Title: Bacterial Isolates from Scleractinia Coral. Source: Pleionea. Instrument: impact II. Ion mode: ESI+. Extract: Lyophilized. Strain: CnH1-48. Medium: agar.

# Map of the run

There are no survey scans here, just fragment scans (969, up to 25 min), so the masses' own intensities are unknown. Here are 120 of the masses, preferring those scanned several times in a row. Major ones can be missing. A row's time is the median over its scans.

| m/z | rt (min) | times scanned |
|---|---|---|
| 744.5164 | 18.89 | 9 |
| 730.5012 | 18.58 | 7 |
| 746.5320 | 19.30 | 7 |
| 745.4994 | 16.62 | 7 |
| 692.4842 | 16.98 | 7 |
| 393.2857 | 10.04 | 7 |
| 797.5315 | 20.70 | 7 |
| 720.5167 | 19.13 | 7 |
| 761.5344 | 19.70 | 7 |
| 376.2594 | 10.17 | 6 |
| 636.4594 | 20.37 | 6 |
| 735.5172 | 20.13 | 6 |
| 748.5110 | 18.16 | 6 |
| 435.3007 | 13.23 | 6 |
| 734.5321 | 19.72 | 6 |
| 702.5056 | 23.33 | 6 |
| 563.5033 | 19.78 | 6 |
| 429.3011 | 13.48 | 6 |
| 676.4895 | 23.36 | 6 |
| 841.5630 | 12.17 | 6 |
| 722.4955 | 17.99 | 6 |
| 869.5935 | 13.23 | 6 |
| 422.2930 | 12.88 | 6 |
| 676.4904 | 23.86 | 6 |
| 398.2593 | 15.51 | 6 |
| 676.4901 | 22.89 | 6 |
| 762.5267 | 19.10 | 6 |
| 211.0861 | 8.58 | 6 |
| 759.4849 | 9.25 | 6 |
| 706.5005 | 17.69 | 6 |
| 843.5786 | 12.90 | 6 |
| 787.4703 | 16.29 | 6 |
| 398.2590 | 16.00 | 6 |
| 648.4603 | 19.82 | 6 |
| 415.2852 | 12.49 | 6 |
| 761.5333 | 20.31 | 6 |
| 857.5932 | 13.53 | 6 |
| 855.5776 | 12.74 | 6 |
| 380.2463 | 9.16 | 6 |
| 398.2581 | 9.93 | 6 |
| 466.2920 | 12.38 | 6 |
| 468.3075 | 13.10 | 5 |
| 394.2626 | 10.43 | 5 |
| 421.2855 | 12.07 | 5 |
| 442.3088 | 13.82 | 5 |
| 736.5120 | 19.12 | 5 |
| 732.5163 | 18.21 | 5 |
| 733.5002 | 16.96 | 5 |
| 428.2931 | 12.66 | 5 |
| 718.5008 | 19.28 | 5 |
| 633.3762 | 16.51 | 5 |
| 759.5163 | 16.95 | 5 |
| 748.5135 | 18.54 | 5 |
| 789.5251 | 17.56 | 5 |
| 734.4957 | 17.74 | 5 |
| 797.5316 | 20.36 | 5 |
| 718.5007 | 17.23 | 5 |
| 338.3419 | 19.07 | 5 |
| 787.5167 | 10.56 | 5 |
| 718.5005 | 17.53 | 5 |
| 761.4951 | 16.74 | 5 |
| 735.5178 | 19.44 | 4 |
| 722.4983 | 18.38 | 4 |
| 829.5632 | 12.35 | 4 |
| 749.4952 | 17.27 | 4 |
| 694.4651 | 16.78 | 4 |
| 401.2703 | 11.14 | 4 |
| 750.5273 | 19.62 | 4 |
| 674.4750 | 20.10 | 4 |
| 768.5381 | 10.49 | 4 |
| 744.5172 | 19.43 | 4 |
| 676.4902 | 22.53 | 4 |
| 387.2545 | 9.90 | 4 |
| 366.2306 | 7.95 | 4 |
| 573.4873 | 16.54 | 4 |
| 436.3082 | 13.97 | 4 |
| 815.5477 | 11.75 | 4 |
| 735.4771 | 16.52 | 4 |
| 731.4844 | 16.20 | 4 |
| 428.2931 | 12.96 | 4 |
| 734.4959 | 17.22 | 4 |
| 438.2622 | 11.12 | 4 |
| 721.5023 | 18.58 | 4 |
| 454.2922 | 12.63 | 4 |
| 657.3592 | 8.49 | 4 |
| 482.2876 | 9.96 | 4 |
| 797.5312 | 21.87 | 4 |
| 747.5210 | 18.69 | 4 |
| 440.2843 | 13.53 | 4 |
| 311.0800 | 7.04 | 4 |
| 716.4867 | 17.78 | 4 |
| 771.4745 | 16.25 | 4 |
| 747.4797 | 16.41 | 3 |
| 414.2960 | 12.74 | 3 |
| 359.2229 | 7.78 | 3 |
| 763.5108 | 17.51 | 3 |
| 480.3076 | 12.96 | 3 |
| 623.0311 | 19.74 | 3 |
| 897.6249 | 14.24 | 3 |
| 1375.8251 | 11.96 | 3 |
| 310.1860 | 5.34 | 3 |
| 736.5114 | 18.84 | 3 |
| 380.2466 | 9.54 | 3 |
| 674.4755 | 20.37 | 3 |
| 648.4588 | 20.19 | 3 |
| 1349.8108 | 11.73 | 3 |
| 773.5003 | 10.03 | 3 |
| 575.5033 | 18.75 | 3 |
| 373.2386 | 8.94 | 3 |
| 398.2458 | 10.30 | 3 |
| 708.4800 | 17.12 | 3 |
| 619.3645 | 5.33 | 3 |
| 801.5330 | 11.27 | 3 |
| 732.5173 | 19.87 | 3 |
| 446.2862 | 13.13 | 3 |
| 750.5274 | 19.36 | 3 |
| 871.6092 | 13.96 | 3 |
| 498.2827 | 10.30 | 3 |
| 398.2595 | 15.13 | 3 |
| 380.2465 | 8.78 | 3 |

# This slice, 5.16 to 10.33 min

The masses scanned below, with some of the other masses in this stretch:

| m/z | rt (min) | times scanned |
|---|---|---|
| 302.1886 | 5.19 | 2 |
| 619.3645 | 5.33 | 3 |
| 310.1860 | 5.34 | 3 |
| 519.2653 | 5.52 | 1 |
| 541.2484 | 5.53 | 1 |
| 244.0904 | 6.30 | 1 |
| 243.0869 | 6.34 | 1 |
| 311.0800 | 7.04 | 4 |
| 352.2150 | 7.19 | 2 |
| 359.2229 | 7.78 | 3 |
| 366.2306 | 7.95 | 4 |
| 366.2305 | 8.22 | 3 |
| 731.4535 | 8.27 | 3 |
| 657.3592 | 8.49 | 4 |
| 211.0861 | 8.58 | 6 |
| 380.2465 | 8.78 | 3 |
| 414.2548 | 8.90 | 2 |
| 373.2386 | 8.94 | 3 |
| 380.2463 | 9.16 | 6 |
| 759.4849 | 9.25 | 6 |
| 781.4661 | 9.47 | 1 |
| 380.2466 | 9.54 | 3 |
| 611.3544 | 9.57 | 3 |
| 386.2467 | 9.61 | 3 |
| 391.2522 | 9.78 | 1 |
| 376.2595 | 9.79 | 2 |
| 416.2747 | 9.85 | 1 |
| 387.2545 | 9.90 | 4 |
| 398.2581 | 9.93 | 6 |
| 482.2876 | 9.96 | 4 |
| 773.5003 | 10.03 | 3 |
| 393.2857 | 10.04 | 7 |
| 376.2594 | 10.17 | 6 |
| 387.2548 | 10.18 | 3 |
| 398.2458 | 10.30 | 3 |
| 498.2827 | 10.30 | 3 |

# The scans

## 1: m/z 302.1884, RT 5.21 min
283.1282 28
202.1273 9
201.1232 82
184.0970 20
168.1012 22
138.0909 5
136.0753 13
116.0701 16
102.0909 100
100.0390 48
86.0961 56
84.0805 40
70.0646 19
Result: Fragments with one fitting formula: 116.0701 C5H10NO2+, 100.0390 C4H6NO2+, 86.0961 C5H12N+, 84.0805 C5H10N+, 70.0646 C4H8N+. Formula: undetermined. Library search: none.

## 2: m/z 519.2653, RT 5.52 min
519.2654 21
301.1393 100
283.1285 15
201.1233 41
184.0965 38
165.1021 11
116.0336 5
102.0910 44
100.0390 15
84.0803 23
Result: Likely formula C22H38N4O10 ([M+H]+, ion C22H39N4O10+). Class: Fatty Acyls.
Peak formulas, by exact mass: 519.2654 = precursor; 301.1393 = C13H21N2O6+; 283.1285 = C13H19N2O5+; 201.1233 = C9H17N2O3+; 184.0965 = C9H14NO3+; 165.1021 = C9H13N2O+; 116.0336 = C4H6NO3+; 102.0910 = C5H12NO+; 100.0390 = C4H6NO2+; 84.0803 = C5H10N+
Candidates for C22H38N4O10 [M+H]+, with the chance of each: 0.22 O=C(O)CCC(=O)NCCCCCN(O)C(=O)CCC(=O)NCCCCCN(O)C(=O)CCC(=O)O (in silico); 0.78 none of these

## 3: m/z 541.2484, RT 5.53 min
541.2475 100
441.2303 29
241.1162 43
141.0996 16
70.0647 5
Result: Appears at about the same time as scan 2, and together they fit one molecule, C22H38N4O10, as [M+H]+ there and [M+Na]+ here. That would make the ion C22H38N4NaO10+.
Peak formulas, by exact mass: 541.2475 = precursor; 441.2303 = C18H34N4NaO7+ loss of C4H4O3; 241.1162 = C9H18N2NaO4+; 141.0996 = C5H14N2NaO+; 70.0647 = C4H8N+

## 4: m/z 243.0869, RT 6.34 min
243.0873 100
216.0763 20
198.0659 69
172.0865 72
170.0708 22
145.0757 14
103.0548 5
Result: Neutral formula C12H10N4O2 ([M+H]+); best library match lumichrome, SMILES Cc1cc2nc3nc(O)nc(O)c3nc2cc1C. Compound class: Organoheterocyclic compounds > Pteridines and derivatives.
Peak formulas, by exact mass: 243.0873 = precursor; 216.0763 = C11H10N3O2+ loss of HCN; 198.0659 = C11H8N3O+ loss of CH3NO; 172.0865 = C10H10N3+ loss of C2HNO2; 170.0708 = C10H8N3+ loss of C2H3NO2; 145.0757 = C9H9N2+ loss of C3H2N2O2; 103.0548 = C8H7+ loss of C4H4N4O2

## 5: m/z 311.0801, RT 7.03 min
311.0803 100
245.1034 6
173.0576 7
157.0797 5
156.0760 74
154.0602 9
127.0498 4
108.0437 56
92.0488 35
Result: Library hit: Sulfadimethoxine; C12H14N4O4S; [M+H]+; COc1cc(NS(=O)(=O)c2ccc(N)cc2)nc(OC)n1. Belongs to Benzene and substituted derivatives.
Peak formulas, by exact mass: 311.0803 = precursor; 245.1034 = C12H13N4O2+ loss of H2O2S; 156.0760 = C6H10N3O2+ (*Nc1cc(OC)nc(OC)n1); 154.0602 = C6H8N3O2+ (*Nc1cc(OC)nc(OC)n1); 127.0498 = C5H7N2O2+ loss of C7H8N2O2S; 108.0437 = C6H6NO+; 92.0488 = C6H6N+ (*c1ccc(N)cc1)

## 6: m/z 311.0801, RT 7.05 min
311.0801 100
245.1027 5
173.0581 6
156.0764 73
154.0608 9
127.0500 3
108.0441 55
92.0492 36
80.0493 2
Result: Level 2: Sulfadimethoxine | C12H14N4O4S | [M+H]+ | COc1cc(NS(=O)(=O)c2ccc(N)cc2)nc(OC)n1. Compound class: Benzene and substituted derivatives.
Peak formulas, by exact mass: 311.0801 = precursor; 245.1027 = C12H13N4O2+ loss of H2O2S; 156.0764 = C6H10N3O2+ (*Nc1cc(OC)nc(OC)n1); 154.0608 = C6H8N3O2+ (*Nc1cc(OC)nc(OC)n1); 127.0500 = C5H7N2O2+ loss of C7H8N2O2S; 108.0441 = C6H6NO+; 92.0492 = C6H6N+ (*c1ccc(N)cc1)

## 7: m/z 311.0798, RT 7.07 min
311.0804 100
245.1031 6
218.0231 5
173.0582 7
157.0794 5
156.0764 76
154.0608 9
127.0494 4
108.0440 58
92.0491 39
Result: Sulfadimethoxine, C12H14N4O4S, [M+H]+, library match (level 2). SMILES COc1cc(NS(=O)(=O)c2ccc(N)cc2)nc(OC)n1 Stereochemistry is not determined. (Benzenoids / Benzene and substituted derivatives).
Peak formulas, by exact mass: 311.0804 = precursor; 245.1031 = C12H13N4O2+ loss of H2O2S; 218.0231 = C6H8N3O4S+ (*S(=O)(=O)Nc1cc(OC)nc(OC)n1); 156.0764 = C6H10N3O2+ (*Nc1cc(OC)nc(OC)n1); 154.0608 = C6H8N3O2+ (*Nc1cc(OC)nc(OC)n1); 127.0494 = C5H7N2O2+ loss of C7H8N2O2S; 108.0440 = C6H6NO+; 92.0491 = C6H6N+ (*c1ccc(N)cc1)

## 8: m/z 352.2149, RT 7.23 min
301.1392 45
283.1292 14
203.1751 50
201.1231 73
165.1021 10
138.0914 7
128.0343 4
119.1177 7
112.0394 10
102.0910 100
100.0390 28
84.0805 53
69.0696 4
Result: Fragments with one fitting formula: 119.1177 C5H15N2O+, 112.0394 C5H6NO2+, 100.0390 C4H6NO2+, 84.0805 C5H10N+. Formula: undetermined. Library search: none.

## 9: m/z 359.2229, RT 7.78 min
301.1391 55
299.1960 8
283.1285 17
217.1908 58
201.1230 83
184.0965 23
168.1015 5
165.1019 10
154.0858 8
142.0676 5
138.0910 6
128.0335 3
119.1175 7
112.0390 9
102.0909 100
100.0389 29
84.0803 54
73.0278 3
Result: Fragments with one fitting formula: 119.1175 C5H15N2O+, 112.0390 C5H6NO2+, 100.0389 C4H6NO2+, 84.0803 C5H10N+. Formula: undetermined. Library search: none.

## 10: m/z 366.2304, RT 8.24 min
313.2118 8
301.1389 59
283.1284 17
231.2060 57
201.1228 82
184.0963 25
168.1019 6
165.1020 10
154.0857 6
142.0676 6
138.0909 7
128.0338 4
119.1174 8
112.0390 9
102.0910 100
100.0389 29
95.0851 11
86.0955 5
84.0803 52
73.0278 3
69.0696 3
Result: Fragments with one fitting formula: 119.1174 C5H15N2O+, 112.0390 C5H6NO2+, 100.0389 C4H6NO2+, 95.0851 C7H11+, 86.0955 C5H12N+, 84.0803 C5H10N+. Formula: undetermined. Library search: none.

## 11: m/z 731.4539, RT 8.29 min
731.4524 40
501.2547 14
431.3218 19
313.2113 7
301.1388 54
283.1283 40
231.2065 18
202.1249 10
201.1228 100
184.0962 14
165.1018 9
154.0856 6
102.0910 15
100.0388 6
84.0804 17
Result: Fragments with one fitting formula: 100.0388 C4H6NO2+, 84.0804 C5H10N+. Formula: undetermined. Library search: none.

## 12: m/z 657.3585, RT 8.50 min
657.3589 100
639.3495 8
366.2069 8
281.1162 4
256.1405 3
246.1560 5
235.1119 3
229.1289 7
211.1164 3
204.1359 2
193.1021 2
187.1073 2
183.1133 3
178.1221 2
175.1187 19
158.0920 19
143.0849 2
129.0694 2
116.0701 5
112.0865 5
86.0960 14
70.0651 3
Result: Neutral losses: H2O to 639.3495. Fragments with one fitting formula: 158.0920 C6H12N3O2+, 143.0849 C11H11+, 129.0694 C10H9+, 116.0701 C5H10NO2+, 112.0865 C5H10N3+, 86.0960 C5H12N+, 70.0651 C4H8N+. Formula: undetermined. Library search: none.

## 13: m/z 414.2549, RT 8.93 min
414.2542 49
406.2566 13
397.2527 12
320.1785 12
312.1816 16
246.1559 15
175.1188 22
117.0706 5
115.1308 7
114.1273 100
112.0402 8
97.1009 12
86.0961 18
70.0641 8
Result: Fragments with one fitting formula: 117.0706 C9H9+, 114.1273 C7H16N+, 112.0402 C5H6NO2+, 97.1009 C7H13+, 86.0961 C5H12N+, 70.0641 C4H8N+. Formula: undetermined. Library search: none.

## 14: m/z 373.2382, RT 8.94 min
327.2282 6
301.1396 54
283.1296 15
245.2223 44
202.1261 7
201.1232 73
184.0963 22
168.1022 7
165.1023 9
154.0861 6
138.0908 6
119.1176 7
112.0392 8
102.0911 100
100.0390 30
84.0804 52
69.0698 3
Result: Fragments with one fitting formula: 119.1176 C5H15N2O+, 112.0392 C5H6NO2+, 100.0390 C4H6NO2+, 84.0804 C5H10N+. Formula: undetermined. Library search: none.

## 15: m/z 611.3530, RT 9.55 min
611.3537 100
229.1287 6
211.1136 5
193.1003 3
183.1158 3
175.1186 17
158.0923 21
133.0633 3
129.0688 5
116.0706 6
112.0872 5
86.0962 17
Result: Fragments with one fitting formula: 116.0706 C5H10NO2+, 86.0962 C5H12N+. Formula: undetermined. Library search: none.

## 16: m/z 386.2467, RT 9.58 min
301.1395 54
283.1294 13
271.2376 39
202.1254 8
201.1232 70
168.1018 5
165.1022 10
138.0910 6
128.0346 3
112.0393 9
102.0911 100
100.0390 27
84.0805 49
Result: Fragments with one fitting formula: 112.0393 C5H6NO2+, 100.0390 C4H6NO2+, 84.0805 C5H10N+. Formula: undetermined. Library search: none.

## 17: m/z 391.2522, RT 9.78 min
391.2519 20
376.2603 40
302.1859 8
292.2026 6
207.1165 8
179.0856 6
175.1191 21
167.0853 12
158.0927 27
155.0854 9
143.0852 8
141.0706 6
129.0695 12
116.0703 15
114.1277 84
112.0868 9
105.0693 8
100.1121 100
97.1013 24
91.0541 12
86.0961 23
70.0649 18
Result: Fragments with one fitting formula: 155.0854 C12H11+, 143.0852 C11H11+, 141.0706 C11H9+, 129.0695 C10H9+, 116.0703 C5H10NO2+, 114.1277 C7H16N+, 105.0693 C8H9+, 100.1121 C6H14N+, 97.1013 C7H13+, 91.0541 C7H7+, 86.0961 C5H12N+, 70.0649 C4H8N+. Formula: undetermined. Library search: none.

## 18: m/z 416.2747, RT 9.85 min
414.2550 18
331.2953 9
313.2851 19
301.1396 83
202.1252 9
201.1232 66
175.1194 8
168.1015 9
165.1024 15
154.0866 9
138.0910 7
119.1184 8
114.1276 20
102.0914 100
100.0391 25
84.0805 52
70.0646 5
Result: Fragments with one fitting formula: 154.0866 C8H12NO2+, 119.1184 C5H15N2O+, 114.1276 C7H16N+, 100.0391 C4H6NO2+, 84.0805 C5H10N+. Formula candidates: C20H38N3O6+, score 0.20. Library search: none.

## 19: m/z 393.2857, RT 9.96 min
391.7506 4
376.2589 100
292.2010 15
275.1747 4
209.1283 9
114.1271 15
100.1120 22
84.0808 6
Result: Ion formula probably C21H37N4O3+.
Peak formulas, by exact mass: 376.2589 = C21H34N3O3+ loss of NH3; 292.2010 = C16H26N3O2+ loss of C5H11NO; 275.1747 = C16H23N2O2+ loss of C5H14N2O; 209.1283 = C11H17N2O2+ loss of C10H20N2O; 114.1271 = C7H16N+; 100.1120 = C6H14N+; 84.0808 = C5H10N+

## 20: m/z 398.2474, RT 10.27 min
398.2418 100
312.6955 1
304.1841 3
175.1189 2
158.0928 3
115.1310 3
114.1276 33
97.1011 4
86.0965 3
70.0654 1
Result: Fragments with one fitting formula: 114.1276 C7H16N+, 97.1011 C7H13+, 86.0965 C5H12N+. Formula candidates: C20H36N3O3S+, score 0.41. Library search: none.

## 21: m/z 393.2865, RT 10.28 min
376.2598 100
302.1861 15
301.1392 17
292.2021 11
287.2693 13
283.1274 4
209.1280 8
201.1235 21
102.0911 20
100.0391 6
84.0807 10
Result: Ion formula probably C21H37N4O3+.
Peak formulas, by exact mass: 376.2598 = C21H34N3O3+ loss of NH3; 302.1861 = C19H26O3+•; 292.2021 = C16H26N3O2+ loss of C5H11NO; 209.1280 = C11H17N2O2+ loss of C10H20N2O; 201.1235 = C9H17N2O3+ loss of C12H20N2; 102.0911 = C5H12NO+; 100.0391 = C4H6NO2+; 84.0807 = C5H10N+

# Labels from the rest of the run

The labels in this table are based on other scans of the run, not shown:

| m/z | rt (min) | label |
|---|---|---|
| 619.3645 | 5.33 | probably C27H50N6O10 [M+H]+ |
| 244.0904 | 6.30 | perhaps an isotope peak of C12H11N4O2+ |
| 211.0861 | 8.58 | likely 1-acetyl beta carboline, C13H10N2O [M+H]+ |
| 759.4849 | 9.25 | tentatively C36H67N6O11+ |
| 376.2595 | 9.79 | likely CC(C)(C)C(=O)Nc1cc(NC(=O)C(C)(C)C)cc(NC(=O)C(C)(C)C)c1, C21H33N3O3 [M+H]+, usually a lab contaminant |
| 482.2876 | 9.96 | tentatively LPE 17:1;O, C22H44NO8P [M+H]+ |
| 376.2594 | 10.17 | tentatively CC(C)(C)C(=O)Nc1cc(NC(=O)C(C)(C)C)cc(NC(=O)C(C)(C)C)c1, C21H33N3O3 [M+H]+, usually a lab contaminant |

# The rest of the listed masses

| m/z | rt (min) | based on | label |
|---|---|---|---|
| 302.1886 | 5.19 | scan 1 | unlabelled |
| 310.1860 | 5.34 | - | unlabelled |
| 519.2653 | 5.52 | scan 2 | probably C22H38N4O10 [M+H]+ |
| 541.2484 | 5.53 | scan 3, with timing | probably [M+Na]+ of the molecule that gives 519.2653 (C22H38N4O10) |
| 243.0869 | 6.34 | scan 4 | putatively lumichrome, C12H10N4O2 [M+H]+ |
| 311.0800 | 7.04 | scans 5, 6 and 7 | putatively Sulfadimethoxine, C12H14N4O4S [M+H]+, often an added standard |
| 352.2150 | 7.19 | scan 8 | unlabelled |
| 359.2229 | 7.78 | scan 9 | unlabelled |
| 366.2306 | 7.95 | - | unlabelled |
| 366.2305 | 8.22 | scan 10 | unlabelled |
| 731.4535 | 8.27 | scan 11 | unlabelled |
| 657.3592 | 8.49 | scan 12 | unlabelled |
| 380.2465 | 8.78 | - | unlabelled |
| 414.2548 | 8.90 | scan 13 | unlabelled |
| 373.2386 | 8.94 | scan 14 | unlabelled |
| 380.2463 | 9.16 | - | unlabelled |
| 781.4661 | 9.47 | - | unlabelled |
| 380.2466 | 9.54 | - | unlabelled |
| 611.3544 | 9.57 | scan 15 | unlabelled |
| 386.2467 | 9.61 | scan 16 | unlabelled |
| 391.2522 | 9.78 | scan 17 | unlabelled |
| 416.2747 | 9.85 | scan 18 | unlabelled |
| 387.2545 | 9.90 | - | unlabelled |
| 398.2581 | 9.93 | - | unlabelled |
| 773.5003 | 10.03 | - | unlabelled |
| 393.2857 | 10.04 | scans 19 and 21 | tentatively C21H37N4O3+ |
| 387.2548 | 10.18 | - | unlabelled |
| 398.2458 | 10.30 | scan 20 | unlabelled |
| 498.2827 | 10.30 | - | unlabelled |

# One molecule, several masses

- At 5.52 min, 2 masses probably come from one molecule, C22H38N4O10: 519.2653 [M+H]+ and 541.2484 [M+Na]+.